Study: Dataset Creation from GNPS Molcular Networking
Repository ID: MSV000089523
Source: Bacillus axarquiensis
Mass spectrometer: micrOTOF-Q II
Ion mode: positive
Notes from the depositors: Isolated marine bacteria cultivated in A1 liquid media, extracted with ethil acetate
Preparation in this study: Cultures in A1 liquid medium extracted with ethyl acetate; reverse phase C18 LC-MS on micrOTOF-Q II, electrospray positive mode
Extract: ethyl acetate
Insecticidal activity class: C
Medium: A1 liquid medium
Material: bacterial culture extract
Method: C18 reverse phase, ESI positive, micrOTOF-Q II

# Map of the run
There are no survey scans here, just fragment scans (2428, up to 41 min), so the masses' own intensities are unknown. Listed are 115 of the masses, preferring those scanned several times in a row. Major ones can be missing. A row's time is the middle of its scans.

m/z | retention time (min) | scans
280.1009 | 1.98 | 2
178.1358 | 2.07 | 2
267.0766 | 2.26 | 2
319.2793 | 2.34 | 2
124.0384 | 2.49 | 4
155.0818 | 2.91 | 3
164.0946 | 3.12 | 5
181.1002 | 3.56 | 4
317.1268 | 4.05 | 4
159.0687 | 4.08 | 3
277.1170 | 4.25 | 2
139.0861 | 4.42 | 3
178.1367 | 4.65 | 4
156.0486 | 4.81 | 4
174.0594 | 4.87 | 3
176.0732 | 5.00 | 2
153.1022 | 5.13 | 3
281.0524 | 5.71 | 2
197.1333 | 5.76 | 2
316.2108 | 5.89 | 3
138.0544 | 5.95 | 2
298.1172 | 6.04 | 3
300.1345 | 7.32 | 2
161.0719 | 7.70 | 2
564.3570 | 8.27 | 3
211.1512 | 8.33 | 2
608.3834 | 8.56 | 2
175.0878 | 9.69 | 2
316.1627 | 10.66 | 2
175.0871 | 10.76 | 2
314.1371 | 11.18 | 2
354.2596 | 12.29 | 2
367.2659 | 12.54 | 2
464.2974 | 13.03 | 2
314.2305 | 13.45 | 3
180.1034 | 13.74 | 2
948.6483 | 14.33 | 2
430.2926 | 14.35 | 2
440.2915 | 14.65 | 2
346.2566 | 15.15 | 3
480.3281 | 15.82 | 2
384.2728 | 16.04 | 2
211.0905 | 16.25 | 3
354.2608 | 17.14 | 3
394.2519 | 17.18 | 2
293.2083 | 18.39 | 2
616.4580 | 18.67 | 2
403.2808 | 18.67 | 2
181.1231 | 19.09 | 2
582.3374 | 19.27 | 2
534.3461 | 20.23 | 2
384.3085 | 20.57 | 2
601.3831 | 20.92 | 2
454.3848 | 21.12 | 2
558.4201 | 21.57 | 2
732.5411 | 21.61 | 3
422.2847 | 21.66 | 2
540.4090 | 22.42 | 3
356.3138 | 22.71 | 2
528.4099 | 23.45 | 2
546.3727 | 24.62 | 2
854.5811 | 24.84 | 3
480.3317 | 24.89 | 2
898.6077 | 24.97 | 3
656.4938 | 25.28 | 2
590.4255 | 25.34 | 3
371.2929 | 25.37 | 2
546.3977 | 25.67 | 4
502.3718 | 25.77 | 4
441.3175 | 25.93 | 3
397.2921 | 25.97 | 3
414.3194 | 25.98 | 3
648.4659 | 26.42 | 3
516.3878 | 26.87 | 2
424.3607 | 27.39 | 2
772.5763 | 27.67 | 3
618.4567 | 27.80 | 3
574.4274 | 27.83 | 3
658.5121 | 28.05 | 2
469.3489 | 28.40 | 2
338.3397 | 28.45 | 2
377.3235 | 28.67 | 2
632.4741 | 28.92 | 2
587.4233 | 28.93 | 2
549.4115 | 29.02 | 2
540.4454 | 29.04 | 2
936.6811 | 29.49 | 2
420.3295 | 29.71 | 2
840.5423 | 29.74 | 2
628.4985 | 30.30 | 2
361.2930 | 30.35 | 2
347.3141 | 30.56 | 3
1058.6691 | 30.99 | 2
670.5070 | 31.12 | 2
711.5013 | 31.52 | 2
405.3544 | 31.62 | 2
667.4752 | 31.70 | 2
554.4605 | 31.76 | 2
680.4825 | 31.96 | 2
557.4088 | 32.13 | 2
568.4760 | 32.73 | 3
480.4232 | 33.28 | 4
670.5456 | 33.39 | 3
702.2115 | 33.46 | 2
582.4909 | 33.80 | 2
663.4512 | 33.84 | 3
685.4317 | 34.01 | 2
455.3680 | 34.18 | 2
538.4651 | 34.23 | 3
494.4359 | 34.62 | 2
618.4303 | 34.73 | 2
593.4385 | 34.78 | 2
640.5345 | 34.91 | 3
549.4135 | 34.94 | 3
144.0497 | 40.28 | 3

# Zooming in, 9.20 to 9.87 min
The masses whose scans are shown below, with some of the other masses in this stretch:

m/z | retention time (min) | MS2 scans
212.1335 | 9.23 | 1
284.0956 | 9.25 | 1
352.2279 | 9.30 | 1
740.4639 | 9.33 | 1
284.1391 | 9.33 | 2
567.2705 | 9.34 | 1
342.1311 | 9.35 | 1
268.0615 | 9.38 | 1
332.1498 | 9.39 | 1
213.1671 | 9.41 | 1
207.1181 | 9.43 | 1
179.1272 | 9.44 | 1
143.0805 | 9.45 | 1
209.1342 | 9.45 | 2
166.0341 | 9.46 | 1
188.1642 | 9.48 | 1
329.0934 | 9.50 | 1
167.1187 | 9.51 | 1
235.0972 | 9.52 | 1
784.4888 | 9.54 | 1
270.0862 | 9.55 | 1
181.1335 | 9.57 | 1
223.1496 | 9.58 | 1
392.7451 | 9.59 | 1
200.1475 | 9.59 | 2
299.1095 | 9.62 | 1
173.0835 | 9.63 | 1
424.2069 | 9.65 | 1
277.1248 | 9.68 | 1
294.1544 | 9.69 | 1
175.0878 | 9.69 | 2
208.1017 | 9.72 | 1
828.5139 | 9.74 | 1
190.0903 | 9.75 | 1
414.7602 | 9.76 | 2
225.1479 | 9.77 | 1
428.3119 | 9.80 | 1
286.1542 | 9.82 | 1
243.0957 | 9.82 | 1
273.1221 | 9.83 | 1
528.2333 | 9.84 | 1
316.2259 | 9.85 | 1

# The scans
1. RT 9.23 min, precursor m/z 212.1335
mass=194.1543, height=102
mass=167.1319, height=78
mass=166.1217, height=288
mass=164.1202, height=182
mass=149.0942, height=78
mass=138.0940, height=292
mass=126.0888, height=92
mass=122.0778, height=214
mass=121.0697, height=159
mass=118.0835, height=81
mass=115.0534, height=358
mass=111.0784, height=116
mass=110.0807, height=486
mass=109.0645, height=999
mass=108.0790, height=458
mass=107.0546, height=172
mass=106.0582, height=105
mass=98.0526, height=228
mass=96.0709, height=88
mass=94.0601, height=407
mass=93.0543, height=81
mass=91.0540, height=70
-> Precursor loses C3H9NO2 to 121.0697. Formula: undetermined. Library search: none.

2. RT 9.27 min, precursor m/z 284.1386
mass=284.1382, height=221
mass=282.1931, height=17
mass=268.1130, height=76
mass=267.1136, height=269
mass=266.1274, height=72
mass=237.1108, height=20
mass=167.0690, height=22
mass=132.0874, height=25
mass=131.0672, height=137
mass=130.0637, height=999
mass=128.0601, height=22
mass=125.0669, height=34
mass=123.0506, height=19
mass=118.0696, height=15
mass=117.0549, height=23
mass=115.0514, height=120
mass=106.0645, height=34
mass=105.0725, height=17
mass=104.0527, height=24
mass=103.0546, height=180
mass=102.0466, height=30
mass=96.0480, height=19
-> [M+H]+ of C16H17N3O2; a weak lead is cyclo(L-Trp-L-Pro), O=C1NC(Cc2c[nH]c3ccccc23)C(=O)N2CCCC12 or something close to it.
Peaks:
- m/z 103.0546 C8H7+
- m/z 115.0514 C4H7N2O2+
- m/z 130.0637 C9H8N+
- m/z 266.1274 C16H16N3O+ loss of H2O
- m/z 267.1136 C16H15N2O2+ loss of NH3
- m/z 284.1382 C16H18N3O2+ precursor
Structure candidates for C16H17N3O2 [M+H]+, most likely first:
- cyclo(L-Trp-L-Pro), O=C1NC(Cc2c[nH]c3ccccc23)C(=O)N2CCCC12, p=38%
- none of these, p=62%

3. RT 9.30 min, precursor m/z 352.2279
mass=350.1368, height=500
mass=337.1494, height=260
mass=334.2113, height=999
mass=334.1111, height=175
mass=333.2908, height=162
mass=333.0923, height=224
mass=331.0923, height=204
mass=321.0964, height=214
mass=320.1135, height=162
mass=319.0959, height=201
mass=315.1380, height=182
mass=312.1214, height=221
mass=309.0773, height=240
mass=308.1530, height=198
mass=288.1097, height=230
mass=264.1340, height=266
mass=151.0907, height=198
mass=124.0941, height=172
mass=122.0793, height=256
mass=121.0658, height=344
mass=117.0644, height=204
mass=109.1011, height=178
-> Low-mass fragments fit 122.0793 C4H12NO3+, 109.1011 C8H13+. Formula: undetermined. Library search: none.

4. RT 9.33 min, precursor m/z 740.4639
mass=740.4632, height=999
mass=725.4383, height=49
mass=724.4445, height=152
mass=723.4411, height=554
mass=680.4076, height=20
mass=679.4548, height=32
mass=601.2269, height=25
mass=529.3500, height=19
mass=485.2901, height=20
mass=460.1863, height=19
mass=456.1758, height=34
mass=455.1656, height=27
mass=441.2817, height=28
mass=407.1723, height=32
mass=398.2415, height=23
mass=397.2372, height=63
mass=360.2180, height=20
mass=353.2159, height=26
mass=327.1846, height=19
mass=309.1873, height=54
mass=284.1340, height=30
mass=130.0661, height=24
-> Precursor loses NH3 to 723.4411. Formula candidates: C38H66N3O11+ 0.20; C43H66NO9+ 0.10. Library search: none.

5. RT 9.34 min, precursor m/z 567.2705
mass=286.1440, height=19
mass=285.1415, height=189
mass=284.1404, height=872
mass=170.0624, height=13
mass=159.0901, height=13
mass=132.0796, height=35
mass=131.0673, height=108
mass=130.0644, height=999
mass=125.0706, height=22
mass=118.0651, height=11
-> Comes out with scan 2, and the two masses fit one molecule, C16H17N3O2, as [M+H]+ there and [2M+H]+ here. The ion is then C32H35N6O4+.
Peaks:
- m/z 130.0644 C9H8N+

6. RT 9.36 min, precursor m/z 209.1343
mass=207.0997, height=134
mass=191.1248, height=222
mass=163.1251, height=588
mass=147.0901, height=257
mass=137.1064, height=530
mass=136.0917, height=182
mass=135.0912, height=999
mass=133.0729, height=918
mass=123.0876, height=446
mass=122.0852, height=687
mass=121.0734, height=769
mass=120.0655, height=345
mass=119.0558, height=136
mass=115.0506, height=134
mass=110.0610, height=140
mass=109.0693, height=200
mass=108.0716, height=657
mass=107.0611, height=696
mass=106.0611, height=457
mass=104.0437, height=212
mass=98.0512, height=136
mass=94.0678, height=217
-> Precursor loses H2O to 191.1248. Formula: undetermined. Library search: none.

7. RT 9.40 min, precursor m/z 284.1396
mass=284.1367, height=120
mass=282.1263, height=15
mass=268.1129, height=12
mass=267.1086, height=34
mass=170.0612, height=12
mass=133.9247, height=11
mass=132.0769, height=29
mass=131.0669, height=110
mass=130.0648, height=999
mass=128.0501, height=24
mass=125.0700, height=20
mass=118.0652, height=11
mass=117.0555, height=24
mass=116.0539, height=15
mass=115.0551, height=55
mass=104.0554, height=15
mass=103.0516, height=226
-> Neutral formula C16H17N3O2 ([M+H]+); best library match cyclo(L-Trp-L-Pro), SMILES O=C1NC(Cc2c[nH]c3ccccc23)C(=O)N2CCCC12.
Peaks:
- m/z 125.0700 C6H9N2O+
- m/z 130.0648 C9H8N+ indolylmethyl (quinolinium)
- m/z 132.0769 C4H10N3O2+
- m/z 170.0612 C11H8NO+
- m/z 284.1367 C16H18N3O2+ precursor

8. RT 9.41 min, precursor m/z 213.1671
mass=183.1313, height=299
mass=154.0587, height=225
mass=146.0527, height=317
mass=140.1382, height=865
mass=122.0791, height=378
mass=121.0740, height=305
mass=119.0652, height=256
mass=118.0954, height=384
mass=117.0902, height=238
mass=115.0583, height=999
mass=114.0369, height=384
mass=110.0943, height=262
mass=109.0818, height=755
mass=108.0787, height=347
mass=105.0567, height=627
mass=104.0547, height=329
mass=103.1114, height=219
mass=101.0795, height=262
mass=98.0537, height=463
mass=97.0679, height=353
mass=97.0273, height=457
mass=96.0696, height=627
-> Low-mass fragments fit 118.0954 C4H12N3O+. Formula: undetermined. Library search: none.

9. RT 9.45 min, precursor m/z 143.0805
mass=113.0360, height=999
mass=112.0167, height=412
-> Ion formula probably C6H11N2O2+. This scan alone may not settle the call.

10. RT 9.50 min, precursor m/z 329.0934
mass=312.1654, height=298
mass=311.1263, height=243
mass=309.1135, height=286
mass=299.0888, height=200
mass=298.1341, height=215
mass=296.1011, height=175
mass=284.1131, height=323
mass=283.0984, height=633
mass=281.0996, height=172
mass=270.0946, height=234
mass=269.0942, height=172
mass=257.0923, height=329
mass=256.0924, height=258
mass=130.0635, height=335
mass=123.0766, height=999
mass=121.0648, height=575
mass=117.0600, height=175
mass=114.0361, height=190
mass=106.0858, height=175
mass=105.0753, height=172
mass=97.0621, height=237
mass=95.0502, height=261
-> Low-mass fragments fit 106.0858 C4H12NO2+, 95.0502 C6H7O+. Formula candidates: C17H17N2O3S+ 0.37. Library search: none.

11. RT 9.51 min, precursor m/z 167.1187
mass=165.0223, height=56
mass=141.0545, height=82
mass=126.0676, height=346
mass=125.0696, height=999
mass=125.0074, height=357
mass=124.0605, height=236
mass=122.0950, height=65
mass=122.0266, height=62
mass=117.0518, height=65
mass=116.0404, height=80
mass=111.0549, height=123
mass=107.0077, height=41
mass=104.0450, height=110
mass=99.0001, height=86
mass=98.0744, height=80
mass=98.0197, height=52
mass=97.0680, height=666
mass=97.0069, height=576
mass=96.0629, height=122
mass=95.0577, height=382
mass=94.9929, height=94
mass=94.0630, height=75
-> Ion formula probably C9H15N2O+. Some main peaks are unassigned, so the spectrum may be mixed.

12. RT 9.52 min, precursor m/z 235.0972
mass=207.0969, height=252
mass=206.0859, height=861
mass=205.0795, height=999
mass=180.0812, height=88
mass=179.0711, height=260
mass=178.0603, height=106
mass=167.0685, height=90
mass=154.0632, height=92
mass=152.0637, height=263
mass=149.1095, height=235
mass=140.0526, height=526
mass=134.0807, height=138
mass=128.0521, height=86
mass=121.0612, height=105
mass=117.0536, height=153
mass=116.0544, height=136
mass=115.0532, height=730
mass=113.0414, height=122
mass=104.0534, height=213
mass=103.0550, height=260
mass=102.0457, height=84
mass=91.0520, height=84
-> Precursor loses C5H8O4 to 103.0550. Low-mass fragments fit 117.0536 C5H9O3+. Formula: undetermined. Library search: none.

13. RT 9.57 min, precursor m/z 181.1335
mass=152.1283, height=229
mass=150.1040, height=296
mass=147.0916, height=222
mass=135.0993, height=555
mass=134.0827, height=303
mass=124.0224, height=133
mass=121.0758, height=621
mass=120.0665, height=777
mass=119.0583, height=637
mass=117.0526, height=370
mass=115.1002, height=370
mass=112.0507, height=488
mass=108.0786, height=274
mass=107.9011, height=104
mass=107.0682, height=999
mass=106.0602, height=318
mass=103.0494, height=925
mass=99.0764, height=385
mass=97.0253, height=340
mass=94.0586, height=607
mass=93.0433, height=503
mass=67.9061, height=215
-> Formula: undetermined. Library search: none.

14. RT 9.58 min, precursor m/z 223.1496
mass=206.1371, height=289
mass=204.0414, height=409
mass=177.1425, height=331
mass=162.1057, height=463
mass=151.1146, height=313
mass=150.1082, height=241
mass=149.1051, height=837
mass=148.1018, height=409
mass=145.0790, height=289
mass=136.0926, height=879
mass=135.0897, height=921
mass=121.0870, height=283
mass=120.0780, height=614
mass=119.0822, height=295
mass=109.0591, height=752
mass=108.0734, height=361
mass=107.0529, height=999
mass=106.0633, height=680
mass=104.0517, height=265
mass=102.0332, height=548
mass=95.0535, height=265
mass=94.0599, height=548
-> Formula: undetermined. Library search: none.

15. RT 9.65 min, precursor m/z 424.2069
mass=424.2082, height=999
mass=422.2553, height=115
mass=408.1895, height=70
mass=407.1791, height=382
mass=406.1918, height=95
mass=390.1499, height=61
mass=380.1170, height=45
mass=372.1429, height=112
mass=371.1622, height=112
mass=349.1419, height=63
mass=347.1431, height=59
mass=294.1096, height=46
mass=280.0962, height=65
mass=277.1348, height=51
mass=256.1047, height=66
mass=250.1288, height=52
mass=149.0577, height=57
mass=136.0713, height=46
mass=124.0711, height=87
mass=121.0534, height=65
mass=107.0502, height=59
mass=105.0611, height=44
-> Precursor loses NH3 to 407.1791. Formula candidates: C20H30N3O7+ 0.41. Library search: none.

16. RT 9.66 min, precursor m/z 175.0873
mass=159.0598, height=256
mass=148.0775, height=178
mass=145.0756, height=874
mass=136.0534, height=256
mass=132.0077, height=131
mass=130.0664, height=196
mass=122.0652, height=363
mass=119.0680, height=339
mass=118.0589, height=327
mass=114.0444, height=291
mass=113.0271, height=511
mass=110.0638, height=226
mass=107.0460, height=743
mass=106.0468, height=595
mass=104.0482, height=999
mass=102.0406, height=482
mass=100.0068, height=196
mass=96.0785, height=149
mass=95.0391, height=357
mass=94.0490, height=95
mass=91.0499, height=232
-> Precursor loses HCN to 148.0775, CH2O to 145.0756, CH3NO to 130.0664. Formula: undetermined. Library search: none.

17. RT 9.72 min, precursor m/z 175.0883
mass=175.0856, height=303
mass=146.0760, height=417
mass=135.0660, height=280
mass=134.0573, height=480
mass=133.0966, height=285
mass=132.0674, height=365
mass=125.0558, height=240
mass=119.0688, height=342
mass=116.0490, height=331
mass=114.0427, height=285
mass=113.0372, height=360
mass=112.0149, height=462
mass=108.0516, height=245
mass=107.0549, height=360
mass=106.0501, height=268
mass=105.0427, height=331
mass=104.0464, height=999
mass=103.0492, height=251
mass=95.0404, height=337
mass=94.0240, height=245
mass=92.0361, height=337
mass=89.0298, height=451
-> Formula: undetermined. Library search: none.

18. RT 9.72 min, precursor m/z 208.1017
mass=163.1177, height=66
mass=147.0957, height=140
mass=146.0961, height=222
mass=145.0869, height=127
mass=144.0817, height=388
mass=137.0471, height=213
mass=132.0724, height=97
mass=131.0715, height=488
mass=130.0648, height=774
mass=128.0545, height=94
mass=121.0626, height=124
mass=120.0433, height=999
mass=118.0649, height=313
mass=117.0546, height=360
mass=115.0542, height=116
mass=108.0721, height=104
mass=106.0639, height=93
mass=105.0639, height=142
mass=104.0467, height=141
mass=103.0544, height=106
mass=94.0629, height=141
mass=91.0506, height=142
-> Low-mass fragments fit 105.0639 C3H9N2O2+. Formula: undetermined. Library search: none.

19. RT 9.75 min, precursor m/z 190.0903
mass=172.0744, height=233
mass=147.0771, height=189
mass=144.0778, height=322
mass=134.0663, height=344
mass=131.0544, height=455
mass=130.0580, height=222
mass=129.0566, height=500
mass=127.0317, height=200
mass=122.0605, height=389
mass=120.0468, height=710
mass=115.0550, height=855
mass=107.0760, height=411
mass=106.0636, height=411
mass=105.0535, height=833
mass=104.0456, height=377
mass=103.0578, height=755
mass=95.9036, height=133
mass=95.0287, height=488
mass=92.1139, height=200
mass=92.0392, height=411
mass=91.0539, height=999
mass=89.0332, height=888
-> Precursor loses H3PO4 to 92.1139. Formula: undetermined. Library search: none.

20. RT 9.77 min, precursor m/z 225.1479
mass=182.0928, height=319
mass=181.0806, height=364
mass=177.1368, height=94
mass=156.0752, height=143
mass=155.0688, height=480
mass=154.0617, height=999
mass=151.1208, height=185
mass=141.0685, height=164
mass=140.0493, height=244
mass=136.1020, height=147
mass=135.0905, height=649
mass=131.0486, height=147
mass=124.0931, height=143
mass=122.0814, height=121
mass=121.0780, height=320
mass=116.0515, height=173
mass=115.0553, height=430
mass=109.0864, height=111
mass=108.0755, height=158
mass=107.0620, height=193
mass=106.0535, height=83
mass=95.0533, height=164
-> Formula: undetermined. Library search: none.

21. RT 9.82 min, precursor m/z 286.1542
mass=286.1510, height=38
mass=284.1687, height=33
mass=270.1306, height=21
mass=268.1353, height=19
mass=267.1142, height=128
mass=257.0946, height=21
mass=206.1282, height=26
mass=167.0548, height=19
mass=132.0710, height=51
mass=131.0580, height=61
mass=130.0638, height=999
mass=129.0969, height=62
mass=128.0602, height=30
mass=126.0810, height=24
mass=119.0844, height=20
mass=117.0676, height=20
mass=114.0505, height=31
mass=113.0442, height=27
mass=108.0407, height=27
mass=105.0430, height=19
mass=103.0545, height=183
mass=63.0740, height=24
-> Ion formula probably C16H20N3O2+.
Peaks:
- m/z 103.0545 C8H7+
- m/z 130.0638 C9H8N+
- m/z 131.0580 C8H7N2+
- m/z 286.1510 C16H20N3O2+ precursor

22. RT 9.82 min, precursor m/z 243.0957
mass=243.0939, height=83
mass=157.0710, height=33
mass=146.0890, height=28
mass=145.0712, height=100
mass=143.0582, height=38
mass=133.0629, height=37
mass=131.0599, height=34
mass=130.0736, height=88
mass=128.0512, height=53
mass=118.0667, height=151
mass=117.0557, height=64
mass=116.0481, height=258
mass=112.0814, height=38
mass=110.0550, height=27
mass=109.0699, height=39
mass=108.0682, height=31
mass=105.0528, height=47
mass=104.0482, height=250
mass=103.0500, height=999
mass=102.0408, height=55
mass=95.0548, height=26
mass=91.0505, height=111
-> Formula candidates: C10H15N2O5+ 0.40. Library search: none.

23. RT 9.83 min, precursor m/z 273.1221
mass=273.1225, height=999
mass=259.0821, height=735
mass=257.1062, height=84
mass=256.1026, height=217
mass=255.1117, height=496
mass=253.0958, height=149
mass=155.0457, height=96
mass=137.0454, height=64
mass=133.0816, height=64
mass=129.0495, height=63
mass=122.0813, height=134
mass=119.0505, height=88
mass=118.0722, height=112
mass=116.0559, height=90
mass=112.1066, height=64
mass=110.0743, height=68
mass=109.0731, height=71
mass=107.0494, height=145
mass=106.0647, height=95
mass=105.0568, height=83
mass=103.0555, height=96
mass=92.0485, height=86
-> Precursor loses H2O to 255.1117. Formula: undetermined. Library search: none.

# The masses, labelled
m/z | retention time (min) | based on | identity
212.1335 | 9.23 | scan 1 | unlabelled
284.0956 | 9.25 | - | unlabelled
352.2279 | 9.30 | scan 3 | unlabelled
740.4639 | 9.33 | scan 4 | unlabelled
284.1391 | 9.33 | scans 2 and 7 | putatively cyclo(L-Trp-L-Pro), C16H17N3O2 [M+H]+
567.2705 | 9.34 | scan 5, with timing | probably [2M+H]+ of the molecule that gives 284.1391 (putatively cyclo(L-Trp-L-Pro))
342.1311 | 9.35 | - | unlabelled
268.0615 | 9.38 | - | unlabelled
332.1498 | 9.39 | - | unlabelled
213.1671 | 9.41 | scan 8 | unlabelled
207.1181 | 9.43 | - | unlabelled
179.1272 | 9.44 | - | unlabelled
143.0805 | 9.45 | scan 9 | tentatively C6H11N2O2+
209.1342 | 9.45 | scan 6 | unlabelled
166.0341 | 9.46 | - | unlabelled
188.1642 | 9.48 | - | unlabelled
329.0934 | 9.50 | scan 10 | unlabelled
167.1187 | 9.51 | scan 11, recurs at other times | tentatively C9H15N2O+ (the spectrum may be mixed) (perhaps background, or a peak's tail)
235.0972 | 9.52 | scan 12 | unlabelled
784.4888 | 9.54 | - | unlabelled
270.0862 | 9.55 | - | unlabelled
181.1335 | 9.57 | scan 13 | unlabelled
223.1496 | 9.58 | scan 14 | unlabelled
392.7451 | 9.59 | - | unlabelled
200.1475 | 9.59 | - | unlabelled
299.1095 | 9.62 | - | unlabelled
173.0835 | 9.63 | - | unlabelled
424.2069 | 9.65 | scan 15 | unlabelled
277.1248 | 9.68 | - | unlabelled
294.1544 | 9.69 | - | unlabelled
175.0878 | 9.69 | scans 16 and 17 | unlabelled
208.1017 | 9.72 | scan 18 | unlabelled
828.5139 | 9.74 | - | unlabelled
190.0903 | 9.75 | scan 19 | unlabelled
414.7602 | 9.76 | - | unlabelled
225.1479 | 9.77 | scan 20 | unlabelled
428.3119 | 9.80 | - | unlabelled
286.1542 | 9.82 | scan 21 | tentatively C16H20N3O2+
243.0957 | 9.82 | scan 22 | unlabelled
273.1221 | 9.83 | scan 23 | unlabelled
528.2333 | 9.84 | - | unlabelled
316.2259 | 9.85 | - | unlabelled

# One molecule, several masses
- At 9.33 min, 2 masses probably come from one molecule, putatively cyclo(L-Trp-L-Pro) (C16H17N3O2): 284.1391 [M+H]+ and 567.2705 [2M+H]+.